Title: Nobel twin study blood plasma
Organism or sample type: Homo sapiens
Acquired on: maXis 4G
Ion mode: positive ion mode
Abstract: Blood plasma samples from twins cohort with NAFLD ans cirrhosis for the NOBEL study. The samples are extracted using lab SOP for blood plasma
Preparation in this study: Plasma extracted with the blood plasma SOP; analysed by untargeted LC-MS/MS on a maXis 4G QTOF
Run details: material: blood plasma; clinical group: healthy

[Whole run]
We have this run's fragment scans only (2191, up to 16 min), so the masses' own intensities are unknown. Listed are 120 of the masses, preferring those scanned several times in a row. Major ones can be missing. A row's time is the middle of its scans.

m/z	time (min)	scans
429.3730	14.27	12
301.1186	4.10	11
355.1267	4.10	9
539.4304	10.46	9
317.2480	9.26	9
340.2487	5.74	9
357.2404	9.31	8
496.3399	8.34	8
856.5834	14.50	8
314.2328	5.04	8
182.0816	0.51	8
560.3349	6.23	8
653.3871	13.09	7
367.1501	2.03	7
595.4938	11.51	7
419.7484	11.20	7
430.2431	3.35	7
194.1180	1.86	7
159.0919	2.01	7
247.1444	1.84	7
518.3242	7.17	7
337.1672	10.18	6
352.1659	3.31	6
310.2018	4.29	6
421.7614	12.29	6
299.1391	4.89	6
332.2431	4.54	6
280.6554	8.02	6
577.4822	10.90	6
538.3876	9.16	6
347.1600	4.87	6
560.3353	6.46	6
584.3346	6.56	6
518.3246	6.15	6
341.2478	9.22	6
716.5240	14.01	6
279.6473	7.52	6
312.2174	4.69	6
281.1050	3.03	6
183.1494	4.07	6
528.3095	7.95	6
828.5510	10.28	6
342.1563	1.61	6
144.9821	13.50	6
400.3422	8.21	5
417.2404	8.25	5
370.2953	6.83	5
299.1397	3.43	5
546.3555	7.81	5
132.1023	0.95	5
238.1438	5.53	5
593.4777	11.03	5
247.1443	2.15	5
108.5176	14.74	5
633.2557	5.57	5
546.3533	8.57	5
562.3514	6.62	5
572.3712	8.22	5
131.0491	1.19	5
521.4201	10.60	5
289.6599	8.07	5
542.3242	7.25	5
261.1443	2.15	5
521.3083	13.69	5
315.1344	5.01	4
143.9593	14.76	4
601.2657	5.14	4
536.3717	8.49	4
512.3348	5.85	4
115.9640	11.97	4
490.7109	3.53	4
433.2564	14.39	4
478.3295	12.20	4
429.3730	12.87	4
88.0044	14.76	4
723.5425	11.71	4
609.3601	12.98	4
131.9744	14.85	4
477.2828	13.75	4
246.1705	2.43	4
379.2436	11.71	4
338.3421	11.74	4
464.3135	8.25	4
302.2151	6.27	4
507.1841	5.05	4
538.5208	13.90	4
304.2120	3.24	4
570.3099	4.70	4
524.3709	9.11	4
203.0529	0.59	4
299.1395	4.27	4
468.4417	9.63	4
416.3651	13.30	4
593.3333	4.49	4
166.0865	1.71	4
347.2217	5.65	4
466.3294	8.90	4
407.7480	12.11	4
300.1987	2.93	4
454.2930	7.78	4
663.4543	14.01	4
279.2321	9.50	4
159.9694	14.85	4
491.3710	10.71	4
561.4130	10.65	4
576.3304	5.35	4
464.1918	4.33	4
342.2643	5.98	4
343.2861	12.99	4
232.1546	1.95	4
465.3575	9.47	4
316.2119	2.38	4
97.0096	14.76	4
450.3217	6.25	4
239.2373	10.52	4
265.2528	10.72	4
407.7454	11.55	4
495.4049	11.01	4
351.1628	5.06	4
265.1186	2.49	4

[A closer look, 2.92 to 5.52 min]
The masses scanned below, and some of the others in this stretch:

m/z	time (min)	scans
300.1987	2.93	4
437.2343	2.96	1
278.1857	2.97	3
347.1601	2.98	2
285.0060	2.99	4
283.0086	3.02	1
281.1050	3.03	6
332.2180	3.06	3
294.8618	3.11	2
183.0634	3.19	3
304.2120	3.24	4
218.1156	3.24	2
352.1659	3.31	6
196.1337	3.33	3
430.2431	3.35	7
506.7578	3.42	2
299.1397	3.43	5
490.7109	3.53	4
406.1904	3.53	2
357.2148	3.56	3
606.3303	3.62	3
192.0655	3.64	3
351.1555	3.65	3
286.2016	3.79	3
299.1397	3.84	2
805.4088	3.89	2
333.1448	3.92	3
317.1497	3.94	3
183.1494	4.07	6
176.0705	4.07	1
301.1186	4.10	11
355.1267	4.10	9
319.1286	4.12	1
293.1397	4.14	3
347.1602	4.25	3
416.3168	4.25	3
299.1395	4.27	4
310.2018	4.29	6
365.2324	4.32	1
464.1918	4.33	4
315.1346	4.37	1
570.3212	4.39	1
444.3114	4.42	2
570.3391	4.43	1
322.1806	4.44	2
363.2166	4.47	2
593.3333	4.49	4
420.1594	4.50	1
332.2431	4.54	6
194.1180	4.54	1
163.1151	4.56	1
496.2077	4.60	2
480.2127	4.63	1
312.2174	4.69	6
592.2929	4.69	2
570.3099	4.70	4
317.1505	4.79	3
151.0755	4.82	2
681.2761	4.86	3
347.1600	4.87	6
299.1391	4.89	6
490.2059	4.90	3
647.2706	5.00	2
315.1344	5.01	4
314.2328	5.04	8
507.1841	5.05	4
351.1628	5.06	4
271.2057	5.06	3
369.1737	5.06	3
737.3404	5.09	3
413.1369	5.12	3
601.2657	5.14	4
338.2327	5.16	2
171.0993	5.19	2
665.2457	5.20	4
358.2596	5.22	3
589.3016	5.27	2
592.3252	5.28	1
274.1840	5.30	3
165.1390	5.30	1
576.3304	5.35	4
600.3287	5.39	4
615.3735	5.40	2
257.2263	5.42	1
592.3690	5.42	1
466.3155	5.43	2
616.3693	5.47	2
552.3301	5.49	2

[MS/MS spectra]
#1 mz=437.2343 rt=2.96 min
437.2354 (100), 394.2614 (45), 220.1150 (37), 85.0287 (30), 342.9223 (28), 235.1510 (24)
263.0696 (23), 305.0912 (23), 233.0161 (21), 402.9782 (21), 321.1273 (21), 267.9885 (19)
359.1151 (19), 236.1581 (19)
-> Low-mass fragments fit 85.0287 C4H5O2+.

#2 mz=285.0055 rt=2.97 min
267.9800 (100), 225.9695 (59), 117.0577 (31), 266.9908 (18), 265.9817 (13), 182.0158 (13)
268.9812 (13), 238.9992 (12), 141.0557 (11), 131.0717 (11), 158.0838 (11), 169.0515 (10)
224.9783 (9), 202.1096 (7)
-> Precursor loses NH3 to 267.9800, CH2O2 to 238.9992.

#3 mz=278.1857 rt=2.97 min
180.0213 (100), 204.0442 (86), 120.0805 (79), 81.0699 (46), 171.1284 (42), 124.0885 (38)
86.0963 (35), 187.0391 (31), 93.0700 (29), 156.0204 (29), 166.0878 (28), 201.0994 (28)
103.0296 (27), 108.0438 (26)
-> Low-mass fragments fit 120.0805 C8H10N+, 93.0700 C7H9+, 86.0963 C5H12N+, 81.0699 C6H9+. Commonly read as 120.0805 (phenylalanine immonium), 86.0963 (leucine or isoleucine immonium), though other structures fit.

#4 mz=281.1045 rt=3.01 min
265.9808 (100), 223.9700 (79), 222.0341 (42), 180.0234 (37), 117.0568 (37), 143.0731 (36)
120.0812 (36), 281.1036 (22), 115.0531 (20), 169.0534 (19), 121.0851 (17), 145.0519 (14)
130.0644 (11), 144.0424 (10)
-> Best ion formula, uncertain: C14H18ClN2O2+. A better scan would help confirm this. Some main peaks are unassigned, so the spectrum may be mixed.

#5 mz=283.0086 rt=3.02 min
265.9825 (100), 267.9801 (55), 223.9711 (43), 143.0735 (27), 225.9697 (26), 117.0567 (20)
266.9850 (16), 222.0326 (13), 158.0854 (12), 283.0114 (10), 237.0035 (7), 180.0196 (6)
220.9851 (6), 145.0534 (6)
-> Best ion formula, uncertain: C11H12BrN2O2+. A better scan would help confirm this.

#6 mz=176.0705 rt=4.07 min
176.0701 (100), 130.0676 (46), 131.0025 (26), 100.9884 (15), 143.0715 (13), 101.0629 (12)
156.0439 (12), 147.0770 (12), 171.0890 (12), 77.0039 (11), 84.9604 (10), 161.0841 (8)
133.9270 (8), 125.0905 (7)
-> Best ion formula, uncertain: C10H10NO2+.

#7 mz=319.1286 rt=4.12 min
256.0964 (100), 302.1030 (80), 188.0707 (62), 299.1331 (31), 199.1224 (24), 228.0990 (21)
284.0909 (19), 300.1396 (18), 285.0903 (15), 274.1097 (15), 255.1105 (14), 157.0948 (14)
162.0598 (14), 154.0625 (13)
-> Best ion formula, uncertain: C16H19N2O5+.
Assigned peaks: 154.0625 C8H10O3+•; 188.0707 C11H10NO2+ (C5H9NO3 lost); 199.1224 C13H15N2+ (C3H4O5 lost); 228.0990 C11H16O5+•; 255.1105 C12H17NO5+•; 256.0964 C15H14NO3+ (CH5NO2 lost); 284.0909 C16H14NO4+ (H2O + NH3 lost); 302.1030 C16H16NO5+ (NH3 lost)

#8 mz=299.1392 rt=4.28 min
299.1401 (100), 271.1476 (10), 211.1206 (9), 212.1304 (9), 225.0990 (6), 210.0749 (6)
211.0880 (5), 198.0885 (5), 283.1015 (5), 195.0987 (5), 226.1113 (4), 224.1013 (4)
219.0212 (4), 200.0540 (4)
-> Best ion formula, uncertain: C17H19N2O3+.

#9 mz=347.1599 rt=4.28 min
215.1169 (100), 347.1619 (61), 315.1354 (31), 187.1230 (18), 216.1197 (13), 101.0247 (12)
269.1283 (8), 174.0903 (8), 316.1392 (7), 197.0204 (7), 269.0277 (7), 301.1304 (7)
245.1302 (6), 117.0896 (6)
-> Best ion formula, uncertain: C18H23N2O5+.
Assigned peaks: 187.1230 C12H15N2+ (C6H8O5 lost); 215.1169 C13H15N2O+ (C5H8O4 lost); 269.1283 C16H17N2O2+ (C2H6O3 lost); 347.1619 precursor

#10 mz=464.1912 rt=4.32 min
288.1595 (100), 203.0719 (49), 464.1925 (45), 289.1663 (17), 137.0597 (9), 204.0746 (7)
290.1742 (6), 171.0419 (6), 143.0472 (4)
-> Best ion formula, uncertain: C23H30NO9+. A better scan would help confirm this.
Assigned peaks: 137.0597 C8H9O2+; 288.1595 C17H22NO3+ (C6H8O6 lost); 289.1663 C17H23NO3+•; 290.1742 C17H24NO3+ (C6H6O6 lost); 464.1925 precursor

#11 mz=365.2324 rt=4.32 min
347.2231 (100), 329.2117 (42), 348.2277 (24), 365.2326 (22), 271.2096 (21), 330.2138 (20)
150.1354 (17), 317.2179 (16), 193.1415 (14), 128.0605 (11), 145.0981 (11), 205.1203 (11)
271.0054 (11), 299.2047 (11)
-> Ion C21H33O5+, likely [M+H]+ of C21H32O5; structure open.

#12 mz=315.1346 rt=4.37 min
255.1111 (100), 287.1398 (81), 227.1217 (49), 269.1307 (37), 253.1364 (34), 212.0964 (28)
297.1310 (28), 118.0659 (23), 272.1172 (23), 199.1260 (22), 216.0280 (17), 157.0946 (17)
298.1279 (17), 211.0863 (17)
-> Composition C17H19N2O4+; not identified further. A better scan would help confirm this.

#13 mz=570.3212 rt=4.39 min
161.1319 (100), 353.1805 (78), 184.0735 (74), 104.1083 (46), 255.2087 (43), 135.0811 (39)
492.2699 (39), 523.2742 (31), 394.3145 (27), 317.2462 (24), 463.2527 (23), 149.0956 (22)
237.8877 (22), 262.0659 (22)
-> Low-mass fragments fit 135.0811 C9H11O+.

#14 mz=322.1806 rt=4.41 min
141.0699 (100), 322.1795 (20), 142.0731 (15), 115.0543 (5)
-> Composition C21H24NO2+; not identified further. A better scan would help confirm this.
Assigned peaks: 115.0543 C9H7+; 141.0699 C11H9+ (C10H15NO2 lost); 322.1795 precursor

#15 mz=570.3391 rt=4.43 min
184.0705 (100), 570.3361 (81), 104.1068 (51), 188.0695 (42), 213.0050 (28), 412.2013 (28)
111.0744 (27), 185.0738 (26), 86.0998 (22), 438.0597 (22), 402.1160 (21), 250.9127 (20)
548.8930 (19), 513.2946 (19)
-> Low-mass fragments fit 104.1068 C5H14NO+. Commonly read as 104.1068 (choline), though other structures fit.

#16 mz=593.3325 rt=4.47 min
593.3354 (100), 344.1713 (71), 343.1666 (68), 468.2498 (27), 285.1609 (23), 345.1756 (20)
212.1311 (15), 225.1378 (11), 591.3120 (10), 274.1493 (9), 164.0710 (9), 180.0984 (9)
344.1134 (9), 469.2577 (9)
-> Ion C33H45N4O6+, likely [M+H]+ of C33H44N4O6; structure open. Class: Tetrapyrroles and derivatives.
Structure candidates for C33H44N4O6 [M+H]+, most likely first: Urobilinogen, CCC1=C(C)C(Cc2[nH]c(Cc3[nH]c(CC4NC(=O)C(C)=C4CC)c(C)c3CCC(=O)O)c(CCC(=O)O)c2C)NC1=O, p=0.46; something else, p=0.54
Assigned peaks: 164.0710 C9H10NO2+; 180.0984 C5H14N3O4+; 212.1311 C14H16N2+•; 225.1378 C15H17N2+; 343.1666 C19H23N2O4+; 344.1134 C18H18NO6+; 468.2498 C26H34N3O5+ (C7H11NO lost); 469.2577 C28H37O6+ (C5H8N4 lost); 593.3354 precursor

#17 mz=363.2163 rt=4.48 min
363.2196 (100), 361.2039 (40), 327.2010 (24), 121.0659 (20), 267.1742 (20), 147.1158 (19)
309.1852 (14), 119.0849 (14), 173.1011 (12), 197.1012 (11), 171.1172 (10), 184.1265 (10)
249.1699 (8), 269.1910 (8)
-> Precursor loses 3 H2O to 309.1852. Low-mass fragments fit 171.1172 C13H15+.

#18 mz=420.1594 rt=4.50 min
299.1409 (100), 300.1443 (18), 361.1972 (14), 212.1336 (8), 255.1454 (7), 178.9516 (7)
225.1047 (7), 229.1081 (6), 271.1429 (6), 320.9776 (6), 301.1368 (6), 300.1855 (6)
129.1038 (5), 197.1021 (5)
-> Best ion formula, uncertain: C20H26N3O5S+. A better scan would help confirm this.

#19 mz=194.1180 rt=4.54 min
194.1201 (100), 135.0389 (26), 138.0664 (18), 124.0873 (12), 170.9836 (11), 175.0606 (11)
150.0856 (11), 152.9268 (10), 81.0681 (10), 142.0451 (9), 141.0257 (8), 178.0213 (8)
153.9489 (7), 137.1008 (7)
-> Low-mass fragments fit 138.0664 C6H8N3O+, 124.0873 C6H10N3+.

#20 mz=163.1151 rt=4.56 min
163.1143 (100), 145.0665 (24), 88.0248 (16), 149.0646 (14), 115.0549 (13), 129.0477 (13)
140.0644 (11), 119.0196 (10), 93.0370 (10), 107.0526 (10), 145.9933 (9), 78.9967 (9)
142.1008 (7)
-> Best ion formula, uncertain: C8H19OS+. A better scan would help confirm this.

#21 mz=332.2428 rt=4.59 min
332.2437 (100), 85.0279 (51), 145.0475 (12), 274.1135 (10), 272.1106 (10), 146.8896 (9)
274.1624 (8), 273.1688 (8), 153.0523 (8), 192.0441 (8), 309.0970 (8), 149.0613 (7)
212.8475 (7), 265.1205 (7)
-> Composition C17H34NO5+; not identified further. A better scan would help confirm this.

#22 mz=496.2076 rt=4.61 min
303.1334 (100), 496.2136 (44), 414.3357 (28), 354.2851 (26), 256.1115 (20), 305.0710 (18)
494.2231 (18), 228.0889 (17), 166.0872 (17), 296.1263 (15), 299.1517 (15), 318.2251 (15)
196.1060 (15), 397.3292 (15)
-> Best ion formula, uncertain: C26H30N3O7+.
Assigned peaks: 166.0872 C9H12NO2+; 228.0889 C13H12N2O2+•; 256.1115 C19H14N+; 296.1263 C15H20O6+•; 299.1517 C18H21NO3+•; 303.1334 C16H19N2O4+ (C10H11NO3 lost); 496.2136 precursor

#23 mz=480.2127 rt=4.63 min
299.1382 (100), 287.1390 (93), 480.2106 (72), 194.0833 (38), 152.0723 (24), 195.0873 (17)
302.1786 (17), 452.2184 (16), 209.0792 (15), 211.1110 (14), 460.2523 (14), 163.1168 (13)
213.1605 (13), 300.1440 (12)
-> Best ion formula, uncertain: C26H30N3O6+. A better scan would help confirm this.
Assigned peaks: 194.0833 C13H10N2+•; 209.0792 C9H11N3O3+•; 211.1110 C15H15O+; 213.1605 C11H21N2O2+; 287.1390 C16H19N2O3+ (C10H11NO3 lost); 299.1382 C17H19N2O3+ (C9H11NO3 lost); 302.1786 C21H22N2+•; 452.2184 C25H30N3O5+ (CO lost); 480.2106 precursor

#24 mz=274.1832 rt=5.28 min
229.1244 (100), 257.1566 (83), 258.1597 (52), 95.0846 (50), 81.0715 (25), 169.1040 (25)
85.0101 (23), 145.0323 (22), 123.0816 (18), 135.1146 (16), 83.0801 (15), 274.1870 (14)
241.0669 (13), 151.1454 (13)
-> Best ion formula, uncertain: C14H28NO2S+. A better scan would help confirm this.

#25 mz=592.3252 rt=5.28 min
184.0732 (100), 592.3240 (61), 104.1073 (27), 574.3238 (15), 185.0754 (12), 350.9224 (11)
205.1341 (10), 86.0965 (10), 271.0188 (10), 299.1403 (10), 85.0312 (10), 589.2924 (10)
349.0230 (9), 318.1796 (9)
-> Ion C28H51NO10P+, likely [M+H]+ of C28H50NO10P; structure open. Class: Fatty Acyls.
Structure candidates for C28H50NO10P [M+H]+, most likely first: 2-(prostaglandin H2)-glycero-3-phosphocholine, CCCCCC(O)C=CC1C2CC(OO2)C1CC=CCCCC(=O)OC(CO)COP(=O)([O-])OCC[N+](C)(C)C, p=0.39; 2-(prostaglandin E2)-glycero-3-phosphocholine, CCCCCC(O)C=CC1C(O)CC(=O)C1CC=CCCCC(=O)OC(CO)COP(=O)([O-])OCC[N+](C)(C)C, p=0.30; something else, p=0.31
Assigned peaks: 86.0965 C5H12N+; 104.1073 C5H14NO+; 184.0732 C5H15NO4P+; 299.1403 C15H24O4P+; 592.3240 precursor

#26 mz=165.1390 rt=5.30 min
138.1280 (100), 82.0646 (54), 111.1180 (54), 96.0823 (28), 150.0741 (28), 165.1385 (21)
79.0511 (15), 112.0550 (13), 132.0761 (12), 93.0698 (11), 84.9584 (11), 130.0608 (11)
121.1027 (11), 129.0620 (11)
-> Composition C10H17N2+; not identified further. A better scan would help confirm this.

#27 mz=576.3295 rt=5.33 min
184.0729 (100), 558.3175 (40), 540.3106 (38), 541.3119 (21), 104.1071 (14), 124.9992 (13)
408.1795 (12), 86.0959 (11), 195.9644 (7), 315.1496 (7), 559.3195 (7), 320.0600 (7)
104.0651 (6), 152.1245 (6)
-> Tentatively the lipid LPC 20:4;O2 (C28H50NO9P, [M+H]+).
Assigned peaks: 86.0959 C5H12N+; 104.1071 C5H14NO+; 124.9992 C2H6O4P+; 184.0729 C5H15NO4P+; 195.9644 C3H3NO7P+; 408.1795 C17H31NO8P+ (C11H20O lost); 540.3106 C28H47NO7P+ (2 H2O lost); 558.3175 C28H49NO8P+ (H2O lost)

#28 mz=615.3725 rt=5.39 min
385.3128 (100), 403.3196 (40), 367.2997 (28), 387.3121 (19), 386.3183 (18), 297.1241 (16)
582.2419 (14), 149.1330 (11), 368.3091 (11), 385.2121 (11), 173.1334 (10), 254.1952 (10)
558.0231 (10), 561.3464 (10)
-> Composition C32H55O11+; not identified further. A better scan would help confirm this.

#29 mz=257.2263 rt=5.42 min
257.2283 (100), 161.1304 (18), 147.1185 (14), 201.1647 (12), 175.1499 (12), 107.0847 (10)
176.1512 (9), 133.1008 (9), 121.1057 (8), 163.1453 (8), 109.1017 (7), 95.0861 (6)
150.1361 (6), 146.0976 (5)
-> Precursor loses C4H8 to 201.1647. Low-mass fragments fit 133.1008 C10H13+, 109.1017 C8H13+, 95.0861 C7H11+.

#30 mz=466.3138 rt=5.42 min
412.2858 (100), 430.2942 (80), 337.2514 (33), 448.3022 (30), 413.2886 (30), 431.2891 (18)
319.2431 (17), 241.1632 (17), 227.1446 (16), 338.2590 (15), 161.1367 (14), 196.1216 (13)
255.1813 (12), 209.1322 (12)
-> Best ion formula, uncertain: C24H45NNaO6+.

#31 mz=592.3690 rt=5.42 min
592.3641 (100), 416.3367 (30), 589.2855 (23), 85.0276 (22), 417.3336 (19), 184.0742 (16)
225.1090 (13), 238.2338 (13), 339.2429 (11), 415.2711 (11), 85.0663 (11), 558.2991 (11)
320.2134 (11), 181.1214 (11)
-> Precursor loses C6H8O6 to 416.3367.

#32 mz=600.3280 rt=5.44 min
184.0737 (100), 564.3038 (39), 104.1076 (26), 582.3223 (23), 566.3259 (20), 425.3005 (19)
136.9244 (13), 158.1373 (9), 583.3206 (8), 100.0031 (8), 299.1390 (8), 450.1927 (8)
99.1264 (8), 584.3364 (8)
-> Composition C30H51NO9P+; not identified further. A better scan would help confirm this.
Assigned peaks: 100.0031 C3H2NO3+; 104.1076 C5H14NO+; 184.0737 C5H15NO4P+

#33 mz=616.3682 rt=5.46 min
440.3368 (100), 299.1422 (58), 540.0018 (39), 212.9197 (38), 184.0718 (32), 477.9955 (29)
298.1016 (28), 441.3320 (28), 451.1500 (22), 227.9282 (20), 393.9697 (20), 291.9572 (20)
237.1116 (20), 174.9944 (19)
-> Precursor loses C6H8O6 to 440.3368.

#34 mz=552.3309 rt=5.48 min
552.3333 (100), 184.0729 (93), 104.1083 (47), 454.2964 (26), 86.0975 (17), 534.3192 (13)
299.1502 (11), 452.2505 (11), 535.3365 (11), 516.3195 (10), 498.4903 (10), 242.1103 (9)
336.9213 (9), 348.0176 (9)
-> Precursor loses H2O to 534.3192.

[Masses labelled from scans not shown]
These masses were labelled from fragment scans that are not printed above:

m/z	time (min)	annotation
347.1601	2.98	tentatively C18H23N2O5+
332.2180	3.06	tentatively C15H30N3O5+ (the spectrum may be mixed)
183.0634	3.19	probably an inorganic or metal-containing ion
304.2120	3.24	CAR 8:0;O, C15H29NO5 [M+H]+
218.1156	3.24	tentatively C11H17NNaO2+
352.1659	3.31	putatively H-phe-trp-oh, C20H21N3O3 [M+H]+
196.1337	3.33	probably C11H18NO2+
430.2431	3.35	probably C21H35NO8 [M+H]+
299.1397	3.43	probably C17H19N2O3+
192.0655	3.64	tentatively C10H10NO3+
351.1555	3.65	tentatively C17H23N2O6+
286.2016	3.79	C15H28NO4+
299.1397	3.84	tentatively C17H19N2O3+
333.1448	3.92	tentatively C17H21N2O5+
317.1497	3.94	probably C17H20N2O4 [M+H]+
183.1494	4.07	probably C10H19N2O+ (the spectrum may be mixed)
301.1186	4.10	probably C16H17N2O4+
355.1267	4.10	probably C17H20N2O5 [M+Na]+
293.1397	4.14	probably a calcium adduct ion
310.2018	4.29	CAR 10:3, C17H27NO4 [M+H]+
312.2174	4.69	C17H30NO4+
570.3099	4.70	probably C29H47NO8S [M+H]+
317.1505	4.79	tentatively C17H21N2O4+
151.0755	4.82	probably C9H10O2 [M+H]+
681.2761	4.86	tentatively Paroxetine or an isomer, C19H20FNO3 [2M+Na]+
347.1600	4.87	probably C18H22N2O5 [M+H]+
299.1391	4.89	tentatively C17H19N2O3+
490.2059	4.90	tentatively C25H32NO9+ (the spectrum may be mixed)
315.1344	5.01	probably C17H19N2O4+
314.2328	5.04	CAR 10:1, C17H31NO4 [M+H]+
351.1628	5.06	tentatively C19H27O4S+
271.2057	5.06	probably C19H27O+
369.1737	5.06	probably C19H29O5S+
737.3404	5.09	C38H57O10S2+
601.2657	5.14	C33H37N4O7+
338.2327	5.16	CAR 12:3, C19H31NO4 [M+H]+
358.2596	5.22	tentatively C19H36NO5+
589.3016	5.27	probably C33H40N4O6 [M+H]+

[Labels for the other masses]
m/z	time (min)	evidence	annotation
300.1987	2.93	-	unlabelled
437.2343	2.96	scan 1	unlabelled
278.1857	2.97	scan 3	unlabelled
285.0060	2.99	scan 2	unlabelled
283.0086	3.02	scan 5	tentatively C11H12BrN2O2+
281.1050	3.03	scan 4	tentatively C14H18ClN2O2+ (the spectrum may be mixed)
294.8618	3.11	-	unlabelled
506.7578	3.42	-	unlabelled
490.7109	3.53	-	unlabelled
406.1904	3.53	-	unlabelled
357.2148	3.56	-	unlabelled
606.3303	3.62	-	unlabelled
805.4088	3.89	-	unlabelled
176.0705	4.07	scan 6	tentatively C10H10NO2+
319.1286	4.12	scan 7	tentatively C16H19N2O5+
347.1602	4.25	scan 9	tentatively C18H23N2O5+
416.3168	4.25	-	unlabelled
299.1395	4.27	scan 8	tentatively C17H19N2O3+
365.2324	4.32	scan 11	probably C21H32O5 [M+H]+
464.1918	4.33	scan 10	tentatively C23H30NO9+
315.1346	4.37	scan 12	probably C17H19N2O4+
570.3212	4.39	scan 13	unlabelled
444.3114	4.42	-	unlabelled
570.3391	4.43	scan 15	unlabelled
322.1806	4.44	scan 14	probably C21H24NO2+
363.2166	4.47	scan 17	unlabelled
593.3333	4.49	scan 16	probably C33H44N4O6 [M+H]+
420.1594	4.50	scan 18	tentatively C20H26N3O5S+
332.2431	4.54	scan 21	probably C17H34NO5+
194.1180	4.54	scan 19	unlabelled
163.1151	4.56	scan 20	tentatively C8H19OS+
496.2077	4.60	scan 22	tentatively C26H30N3O7+
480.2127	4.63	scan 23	tentatively C26H30N3O6+
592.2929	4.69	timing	probably [M+Na]+ of the molecule that gives 570.3099 (C29H47NO8S)
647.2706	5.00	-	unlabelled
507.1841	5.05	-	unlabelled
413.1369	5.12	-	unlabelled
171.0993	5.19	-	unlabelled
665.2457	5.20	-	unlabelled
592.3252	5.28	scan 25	probably C28H50NO10P [M+H]+
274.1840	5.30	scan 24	tentatively C14H28NO2S+
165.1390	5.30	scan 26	probably C10H17N2+
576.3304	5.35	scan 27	tentatively LPC 20:4;O2, C28H50NO9P [M+H]+
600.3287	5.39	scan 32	probably C30H51NO9P+
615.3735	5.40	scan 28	probably C32H55O11+
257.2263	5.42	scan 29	unlabelled
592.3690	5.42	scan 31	unlabelled
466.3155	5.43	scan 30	tentatively C24H45NNaO6+
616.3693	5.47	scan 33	unlabelled
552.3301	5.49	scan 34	unlabelled

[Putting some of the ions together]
- At 4.70 min, 2 masses probably come from one molecule, C29H47NO8S: 570.3099 [M+H]+ and 592.2929 [M+Na]+.